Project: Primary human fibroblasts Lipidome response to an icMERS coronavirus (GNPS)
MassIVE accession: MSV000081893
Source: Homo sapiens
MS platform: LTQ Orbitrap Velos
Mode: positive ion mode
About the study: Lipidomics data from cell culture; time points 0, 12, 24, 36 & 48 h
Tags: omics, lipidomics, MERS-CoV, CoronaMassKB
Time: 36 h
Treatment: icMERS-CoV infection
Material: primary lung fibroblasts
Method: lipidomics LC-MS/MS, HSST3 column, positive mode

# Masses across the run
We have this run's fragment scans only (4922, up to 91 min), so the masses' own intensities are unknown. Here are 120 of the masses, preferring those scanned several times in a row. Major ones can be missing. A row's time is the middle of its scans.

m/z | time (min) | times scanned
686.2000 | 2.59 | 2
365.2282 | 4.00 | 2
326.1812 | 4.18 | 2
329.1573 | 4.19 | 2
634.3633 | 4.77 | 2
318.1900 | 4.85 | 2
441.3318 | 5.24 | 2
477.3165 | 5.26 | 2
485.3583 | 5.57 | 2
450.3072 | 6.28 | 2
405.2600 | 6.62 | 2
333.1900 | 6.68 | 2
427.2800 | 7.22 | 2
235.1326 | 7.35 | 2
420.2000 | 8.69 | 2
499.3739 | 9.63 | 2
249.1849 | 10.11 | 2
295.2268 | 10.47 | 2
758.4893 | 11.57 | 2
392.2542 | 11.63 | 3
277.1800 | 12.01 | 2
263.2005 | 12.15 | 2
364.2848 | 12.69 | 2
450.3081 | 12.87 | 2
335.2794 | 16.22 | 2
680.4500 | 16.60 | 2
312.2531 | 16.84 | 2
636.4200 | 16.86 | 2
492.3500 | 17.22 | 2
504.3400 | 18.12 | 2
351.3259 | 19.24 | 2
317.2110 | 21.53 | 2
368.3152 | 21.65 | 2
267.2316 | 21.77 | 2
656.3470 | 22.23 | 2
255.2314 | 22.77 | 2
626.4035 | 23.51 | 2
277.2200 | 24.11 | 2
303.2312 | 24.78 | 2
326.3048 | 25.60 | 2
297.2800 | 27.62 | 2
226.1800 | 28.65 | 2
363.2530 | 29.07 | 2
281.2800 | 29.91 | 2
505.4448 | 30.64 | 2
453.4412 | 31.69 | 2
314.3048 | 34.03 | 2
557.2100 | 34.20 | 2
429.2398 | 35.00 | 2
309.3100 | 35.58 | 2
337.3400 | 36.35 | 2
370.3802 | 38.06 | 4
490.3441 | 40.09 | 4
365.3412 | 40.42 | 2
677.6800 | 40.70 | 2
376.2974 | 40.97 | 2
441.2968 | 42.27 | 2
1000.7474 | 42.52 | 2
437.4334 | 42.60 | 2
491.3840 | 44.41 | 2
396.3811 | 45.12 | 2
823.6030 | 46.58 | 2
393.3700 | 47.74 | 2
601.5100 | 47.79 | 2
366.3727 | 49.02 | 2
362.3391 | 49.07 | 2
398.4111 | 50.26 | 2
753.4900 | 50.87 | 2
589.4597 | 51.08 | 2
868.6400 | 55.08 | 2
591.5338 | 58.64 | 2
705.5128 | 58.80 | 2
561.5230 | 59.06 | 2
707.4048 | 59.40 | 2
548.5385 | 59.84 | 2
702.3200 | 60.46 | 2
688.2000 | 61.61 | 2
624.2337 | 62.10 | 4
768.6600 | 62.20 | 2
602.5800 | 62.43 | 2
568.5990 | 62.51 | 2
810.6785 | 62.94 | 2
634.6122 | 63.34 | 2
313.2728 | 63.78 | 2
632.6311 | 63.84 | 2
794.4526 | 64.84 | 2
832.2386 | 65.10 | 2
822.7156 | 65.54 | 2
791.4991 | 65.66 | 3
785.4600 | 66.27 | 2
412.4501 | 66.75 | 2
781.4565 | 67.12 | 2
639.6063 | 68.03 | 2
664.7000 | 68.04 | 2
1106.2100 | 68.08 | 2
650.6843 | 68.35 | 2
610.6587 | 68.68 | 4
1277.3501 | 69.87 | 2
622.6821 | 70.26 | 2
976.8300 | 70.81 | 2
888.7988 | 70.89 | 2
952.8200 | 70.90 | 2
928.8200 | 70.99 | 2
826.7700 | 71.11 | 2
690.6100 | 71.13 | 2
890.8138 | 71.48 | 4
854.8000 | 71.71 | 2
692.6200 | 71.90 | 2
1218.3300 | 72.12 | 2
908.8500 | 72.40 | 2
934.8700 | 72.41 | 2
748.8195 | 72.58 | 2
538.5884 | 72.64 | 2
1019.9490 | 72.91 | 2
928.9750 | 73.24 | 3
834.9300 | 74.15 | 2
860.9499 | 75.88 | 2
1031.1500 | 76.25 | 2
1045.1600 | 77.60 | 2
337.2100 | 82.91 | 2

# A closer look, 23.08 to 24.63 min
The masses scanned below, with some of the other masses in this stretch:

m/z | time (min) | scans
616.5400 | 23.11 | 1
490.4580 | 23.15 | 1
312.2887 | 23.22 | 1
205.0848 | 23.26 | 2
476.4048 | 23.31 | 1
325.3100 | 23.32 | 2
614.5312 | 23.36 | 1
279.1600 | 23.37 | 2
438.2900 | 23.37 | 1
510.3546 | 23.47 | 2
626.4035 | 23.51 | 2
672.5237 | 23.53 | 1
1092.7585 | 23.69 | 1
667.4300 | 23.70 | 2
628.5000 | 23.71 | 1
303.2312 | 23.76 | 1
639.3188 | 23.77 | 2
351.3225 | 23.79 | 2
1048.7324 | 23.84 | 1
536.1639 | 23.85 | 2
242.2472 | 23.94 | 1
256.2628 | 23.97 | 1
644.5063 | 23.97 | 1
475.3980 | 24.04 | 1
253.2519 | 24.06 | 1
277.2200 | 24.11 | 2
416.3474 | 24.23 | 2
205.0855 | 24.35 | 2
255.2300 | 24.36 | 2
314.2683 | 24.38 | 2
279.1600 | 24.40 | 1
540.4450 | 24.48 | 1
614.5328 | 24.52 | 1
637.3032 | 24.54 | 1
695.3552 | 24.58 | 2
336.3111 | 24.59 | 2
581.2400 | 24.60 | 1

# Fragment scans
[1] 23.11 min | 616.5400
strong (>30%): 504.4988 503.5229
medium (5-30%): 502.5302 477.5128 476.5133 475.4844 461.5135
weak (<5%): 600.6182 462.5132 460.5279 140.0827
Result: Reads as inorganic or metal-containing ion. A better scan would help confirm this.

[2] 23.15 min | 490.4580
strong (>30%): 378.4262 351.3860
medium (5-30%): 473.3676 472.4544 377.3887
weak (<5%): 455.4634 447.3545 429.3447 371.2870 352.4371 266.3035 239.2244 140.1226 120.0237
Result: Ion C28H56N7+, likely [M+H]+ of C28H55N7; structure open. A better scan would help confirm this.
Peak formulas, by exact mass: 239.2244 C13H27N4+; 377.3887 C25H49N2+

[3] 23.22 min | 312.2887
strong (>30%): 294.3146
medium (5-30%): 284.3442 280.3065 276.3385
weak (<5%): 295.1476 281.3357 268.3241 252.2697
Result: Ion formula probably C19H38NO2+.

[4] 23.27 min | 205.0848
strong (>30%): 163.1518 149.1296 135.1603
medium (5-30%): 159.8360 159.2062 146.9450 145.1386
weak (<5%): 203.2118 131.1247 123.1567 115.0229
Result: Composition C12H13O3+; not identified further. A better scan would help confirm this. Much of the strong signal is not assigned to this ion.

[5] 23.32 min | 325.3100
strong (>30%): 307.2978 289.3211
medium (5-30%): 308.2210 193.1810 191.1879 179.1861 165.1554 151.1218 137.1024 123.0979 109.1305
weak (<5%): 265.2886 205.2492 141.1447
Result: Ion formula probably C21H41O2+.
Peak formulas, by exact mass: 265.2886 C19H37+ loss of C2H4O2; 307.2978 C21H39O+ loss of H2O

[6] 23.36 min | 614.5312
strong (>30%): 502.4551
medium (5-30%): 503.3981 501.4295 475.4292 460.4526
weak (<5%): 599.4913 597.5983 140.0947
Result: Reads as inorganic or metal-containing ion. A better scan would help confirm this.

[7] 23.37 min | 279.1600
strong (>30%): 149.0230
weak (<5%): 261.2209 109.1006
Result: Tentatively Dibutyl phthalate, CCCCOC(=O)c1ccccc1C(=O)OCCCC or a related isomer (C16H22O4, [M+H]+). Class: Benzene and substituted derivatives.
Peak formulas, by exact mass: 149.0230 C8H5O3+

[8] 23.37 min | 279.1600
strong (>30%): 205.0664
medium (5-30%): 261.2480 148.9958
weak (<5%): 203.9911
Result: Composition C16H23O4+; not identified further. A better scan would help confirm this. Much of the strong signal is not assigned to this ion.

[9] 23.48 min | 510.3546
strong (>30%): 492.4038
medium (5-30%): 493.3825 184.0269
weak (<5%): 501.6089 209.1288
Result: Ion formula probably C25H53NO7P+. Much of the strong signal is not assigned to this ion.

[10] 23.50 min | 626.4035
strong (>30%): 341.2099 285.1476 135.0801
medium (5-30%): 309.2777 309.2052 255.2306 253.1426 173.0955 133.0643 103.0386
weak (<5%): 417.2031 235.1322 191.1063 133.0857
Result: Ion C37H56NO7+, likely [M+NH4]+ of C37H52O7; structure open. Class: Benzene and substituted derivatives.
Peak formulas, by exact mass: 103.0386 C4H7O3+; 133.0643 C9H9O+; 135.0801 C9H11O+; 173.0955 C12H13O+; 253.1426 C14H21O4+; 255.2306 C16H31O2+; 285.1476 C18H21O3+; 309.2052 C18H29O4+; 309.2777 C20H37O2+; 341.2099 C22H29O3+

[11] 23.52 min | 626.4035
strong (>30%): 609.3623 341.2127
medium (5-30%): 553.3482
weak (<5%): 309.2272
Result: Composition C37H56NO7+; not identified further. A better scan would help confirm this.

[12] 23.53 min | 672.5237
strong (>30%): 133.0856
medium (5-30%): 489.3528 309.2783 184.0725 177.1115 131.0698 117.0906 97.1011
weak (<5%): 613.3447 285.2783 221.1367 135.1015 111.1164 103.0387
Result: Tentatively CCCCCCCCCCCCCCOCCOCCOCCOCCOCCOCCOCCOCCOCCOCCO or a related isomer (C34H70O11, [M+NH4]+).
Peak formulas, by exact mass: 97.1011 C7H13+; 117.0906 C6H13O2+; 131.0698 C6H11O3+; 133.0856 C6H13O3+; 177.1115 C8H17O4+; 309.2783 C20H37O2+
Candidates for C34H70O11 [M+NH4]+, with the chance of each: CCCCCCCCCCCCCCOCCOCCOCCOCCOCCOCCOCCOCCOCCOCCO (41%); not listed (59%)

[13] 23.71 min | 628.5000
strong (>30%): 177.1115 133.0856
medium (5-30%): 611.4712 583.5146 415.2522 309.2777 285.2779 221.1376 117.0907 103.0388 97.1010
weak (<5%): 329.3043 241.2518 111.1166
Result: Ion C32H70NO10+, likely [M+NH4]+ of C32H66O10; structure open.
Peak formulas, by exact mass: 97.1010 C7H13+; 103.0388 C4H7O3+; 111.1166 C8H15+; 117.0907 C6H13O2+; 133.0856 C6H13O3+; 177.1115 C8H17O4+; 221.1376 C10H21O5+; 285.2779 C18H37O2+; 309.2777 C20H37O2+; 329.3043 C20H41O3+; 415.2522 C18H39O10+; 611.4712 C32H67O10+ loss of NH3

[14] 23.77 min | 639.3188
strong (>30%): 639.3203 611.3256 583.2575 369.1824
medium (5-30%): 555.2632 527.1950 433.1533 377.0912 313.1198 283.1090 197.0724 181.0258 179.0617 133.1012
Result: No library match. No confident formula. Losses from the precursor: CO to 611.3256, C4H8 to 583.2575. Low-mass fragments fit 133.1012 C10H13+.

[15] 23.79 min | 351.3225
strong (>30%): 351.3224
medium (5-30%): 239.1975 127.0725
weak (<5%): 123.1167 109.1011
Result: Ion C19H39N6+, likely [M+H]+ of C19H38N6; structure open.
Peak formulas, by exact mass: 239.1975 C11H23N6+; 351.3224 C19H39N6+ (precursor)
Candidates for C19H38N6 [M+H]+, with the chance of each: CC(C)(C)CC(C)(C)Nc1nc(N)nc(NC(C)(C)CC(C)(C)C)n1 (in silico) (18%); not listed (82%)

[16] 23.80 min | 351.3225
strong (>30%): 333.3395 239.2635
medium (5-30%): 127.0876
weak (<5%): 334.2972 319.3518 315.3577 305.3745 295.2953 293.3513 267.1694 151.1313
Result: Ion formula probably C19H39N6+. A better scan would help confirm this. Much of the strong signal is not assigned to this ion.

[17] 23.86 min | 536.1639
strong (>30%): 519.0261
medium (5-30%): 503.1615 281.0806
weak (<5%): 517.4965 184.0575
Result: Reads as siloxane background ion. A better scan would help confirm this.

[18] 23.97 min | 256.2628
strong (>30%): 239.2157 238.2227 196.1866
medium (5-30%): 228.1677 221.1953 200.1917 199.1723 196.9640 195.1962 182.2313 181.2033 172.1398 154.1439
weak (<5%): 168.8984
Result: Ion formula probably C16H34NO+. A better scan would help confirm this.

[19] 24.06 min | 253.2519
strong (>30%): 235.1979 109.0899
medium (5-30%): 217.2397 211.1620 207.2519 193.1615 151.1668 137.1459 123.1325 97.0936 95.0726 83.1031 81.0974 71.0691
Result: Composition C17H33O+; not identified further. A better scan would help confirm this. Much of the strong signal is not assigned to this ion.

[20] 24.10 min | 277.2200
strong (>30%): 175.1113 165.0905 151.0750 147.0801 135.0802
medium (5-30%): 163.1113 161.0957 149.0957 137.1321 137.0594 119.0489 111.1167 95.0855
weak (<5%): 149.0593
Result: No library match. No confident formula.

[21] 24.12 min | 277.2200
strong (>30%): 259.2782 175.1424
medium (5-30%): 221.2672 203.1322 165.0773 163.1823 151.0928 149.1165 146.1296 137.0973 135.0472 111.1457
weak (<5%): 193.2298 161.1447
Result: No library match. No confident formula.

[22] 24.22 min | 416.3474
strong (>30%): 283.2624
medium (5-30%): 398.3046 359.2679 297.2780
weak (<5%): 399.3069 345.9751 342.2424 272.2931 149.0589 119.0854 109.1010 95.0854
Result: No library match. Ranked ion formulas (unconfirmed): C22H46N3O4+ 0.11.

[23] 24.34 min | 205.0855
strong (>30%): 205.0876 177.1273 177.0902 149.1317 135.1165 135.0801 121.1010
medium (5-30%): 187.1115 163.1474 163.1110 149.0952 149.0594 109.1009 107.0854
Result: Composition C12H13O3+; not identified further.

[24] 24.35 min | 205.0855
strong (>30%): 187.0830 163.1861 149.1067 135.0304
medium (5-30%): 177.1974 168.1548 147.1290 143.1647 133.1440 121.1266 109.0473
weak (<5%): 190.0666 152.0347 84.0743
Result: Composition C12H13O3+; not identified further. A better scan would help confirm this. Much of the strong signal is not assigned to this ion.

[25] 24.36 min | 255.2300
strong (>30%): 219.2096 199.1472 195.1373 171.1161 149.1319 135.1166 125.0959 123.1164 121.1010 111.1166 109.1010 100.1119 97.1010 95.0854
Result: Composition C16H31O2+; not identified further.
Peak formulas, by exact mass: 95.0854 C7H11+; 97.1010 C7H13+; 109.1010 C8H13+; 111.1166 C8H15+; 121.1010 C9H13+; 123.1164 C9H15+; 125.0959 C8H13O+; 135.1166 C10H15+; 219.2096 C16H27+ loss of 2 H2O

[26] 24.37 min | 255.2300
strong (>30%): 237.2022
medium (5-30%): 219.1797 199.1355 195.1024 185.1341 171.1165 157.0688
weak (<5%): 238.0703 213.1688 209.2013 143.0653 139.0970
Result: Composition C16H31O2+; not identified further. A better scan would help confirm this. Much of the strong signal is not assigned to this ion.

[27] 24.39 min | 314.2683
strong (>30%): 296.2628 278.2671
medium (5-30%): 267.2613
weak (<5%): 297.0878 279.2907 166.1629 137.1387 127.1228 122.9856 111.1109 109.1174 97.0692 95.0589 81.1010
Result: Ion formula probably C18H36NO3+. Much of the strong signal is not assigned to this ion.

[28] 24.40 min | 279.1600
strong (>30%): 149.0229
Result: Tentatively Dibutyl phthalate, CCCCOC(=O)c1ccccc1C(=O)OCCCC or a related isomer (C16H22O4, [M+H]+).
Peak formulas, by exact mass: 149.0229 C8H5O3+

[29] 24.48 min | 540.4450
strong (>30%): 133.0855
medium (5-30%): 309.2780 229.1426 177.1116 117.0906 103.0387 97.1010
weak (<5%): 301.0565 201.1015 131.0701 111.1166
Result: Ion C28H62NO8+, likely [M+NH4]+ of C28H58O8; structure open. Class: Organooxygen compounds. A better scan would help confirm this.
Peak formulas, by exact mass: 97.1010 C7H13+; 103.0387 C4H7O3+; 111.1166 C8H15+; 117.0906 C6H13O2+; 229.1426 C12H21O4+
Candidates for C28H58O8 [M+NH4]+, with the chance of each: CCCCCCCCCCCCCCOCCOCCOCCOCCOCCOCCOCCO (48%); not listed (52%)

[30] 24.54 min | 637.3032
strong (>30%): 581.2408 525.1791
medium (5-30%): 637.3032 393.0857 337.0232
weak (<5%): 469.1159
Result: Ion formula probably C33H51O8P2+. Another ion of the same compound would help confirm this.
Peak formulas, by exact mass: 393.0857 C15H23O8P2+; 469.1159 C21H27O8P2+; 525.1791 C25H35O8P2+; 581.2408 C29H43O8P2+ loss of C4H8; 637.3032 C33H51O8P2+ (precursor)

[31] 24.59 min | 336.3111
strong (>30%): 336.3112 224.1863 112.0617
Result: Tentatively CC(C)(C)CC(C)(C)Nc1ncnc(NC(C)(C)CC(C)(C)C)n1 (C19H37N5, [M+H]+). Class: Triazines.
Peak formulas, by exact mass: 224.1863 C11H22N5+; 336.3112 C19H38N5+ (precursor)
Candidates for C19H37N5 [M+H]+, with the chance of each: CC(C)(C)CC(C)(C)Nc1ncnc(NC(C)(C)CC(C)(C)C)n1 (51%); 2-N,4-N-bis(2-ethylhexyl)-1,3,5-triazine-2,4-diamine, CCCCC(CC)CNc1ncnc(NCC(CC)CCCC)n1 (6%); CCC(C)(C)C(C)(C)Nc1ncnc(NC(C)(C)C(C)(C)CC)n1 (3%); not listed (40%)

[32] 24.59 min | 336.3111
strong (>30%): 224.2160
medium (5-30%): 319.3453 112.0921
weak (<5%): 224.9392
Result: Composition C19H38N5+; not identified further. A better scan would help confirm this. Much of the strong signal is not assigned to this ion.

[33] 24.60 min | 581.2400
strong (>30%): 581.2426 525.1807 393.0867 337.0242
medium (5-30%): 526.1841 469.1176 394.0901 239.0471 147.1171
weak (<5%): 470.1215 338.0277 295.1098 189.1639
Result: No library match. No confident formula. Losses from the precursor: C4H8 to 525.1807. Low-mass fragments fit 147.1171 C11H15+.

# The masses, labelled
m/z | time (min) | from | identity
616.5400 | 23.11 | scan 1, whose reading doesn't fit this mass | unknown
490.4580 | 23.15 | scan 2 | probably C28H55N7 [M+H]+
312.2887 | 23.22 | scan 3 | tentatively C19H38NO2+
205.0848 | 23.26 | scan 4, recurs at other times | probably C12H13O3+ (the spectrum may be mixed) (perhaps background, or a peak's tail)
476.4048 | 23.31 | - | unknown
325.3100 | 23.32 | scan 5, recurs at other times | tentatively C21H41O2+ (perhaps background, or a peak's tail)
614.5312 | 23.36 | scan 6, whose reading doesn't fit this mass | unknown
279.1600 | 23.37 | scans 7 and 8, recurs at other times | tentatively Dibutyl phthalate or an isomer, C16H22O4 [M+H]+, usually a lab contaminant (perhaps background, or a peak's tail)
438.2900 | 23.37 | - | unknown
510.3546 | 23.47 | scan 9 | tentatively C25H53NO7P+ (the spectrum may be mixed)
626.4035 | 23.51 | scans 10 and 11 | probably C37H52O7 [M+NH4]+
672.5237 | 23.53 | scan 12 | tentatively CCCCCCCCCCCCCCOCCOCCOCCOCCOCCOCCOCCOCCOCCOCCO or an isomer, C34H70O11 [M+NH4]+, usually a lab contaminant
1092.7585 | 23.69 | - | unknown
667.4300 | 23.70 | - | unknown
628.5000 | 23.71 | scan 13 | probably C32H66O10 [M+NH4]+
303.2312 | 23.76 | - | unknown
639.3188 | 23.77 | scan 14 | unknown
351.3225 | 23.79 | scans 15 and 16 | probably C19H38N6 [M+H]+
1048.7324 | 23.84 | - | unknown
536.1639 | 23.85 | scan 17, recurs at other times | probably a siloxane background ion (perhaps background, or a peak's tail)
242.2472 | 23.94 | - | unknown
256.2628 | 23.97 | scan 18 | tentatively C16H34NO+
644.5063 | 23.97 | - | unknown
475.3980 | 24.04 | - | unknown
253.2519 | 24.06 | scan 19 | probably C17H33O+ (the spectrum may be mixed)
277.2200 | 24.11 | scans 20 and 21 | unknown
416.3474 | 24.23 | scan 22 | unknown
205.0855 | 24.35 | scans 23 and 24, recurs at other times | probably C12H13O3+ (perhaps background, or a peak's tail)
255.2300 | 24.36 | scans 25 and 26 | C16H31O2+
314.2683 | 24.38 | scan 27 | tentatively C18H36NO3+ (the spectrum may be mixed)
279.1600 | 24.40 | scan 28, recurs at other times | tentatively Dibutyl phthalate or an isomer, C16H22O4 [M+H]+, usually a lab contaminant (perhaps background, or a peak's tail)
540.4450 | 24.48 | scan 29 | probably C28H58O8 [M+NH4]+
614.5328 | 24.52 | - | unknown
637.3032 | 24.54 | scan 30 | tentatively C33H51O8P2+
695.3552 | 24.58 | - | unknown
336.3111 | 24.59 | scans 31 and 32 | tentatively CC(C)(C)CC(C)(C)Nc1ncnc(NC(C)(C)CC(C)(C)C)n1, C19H37N5 [M+H]+, usually a lab contaminant
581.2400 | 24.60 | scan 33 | unknown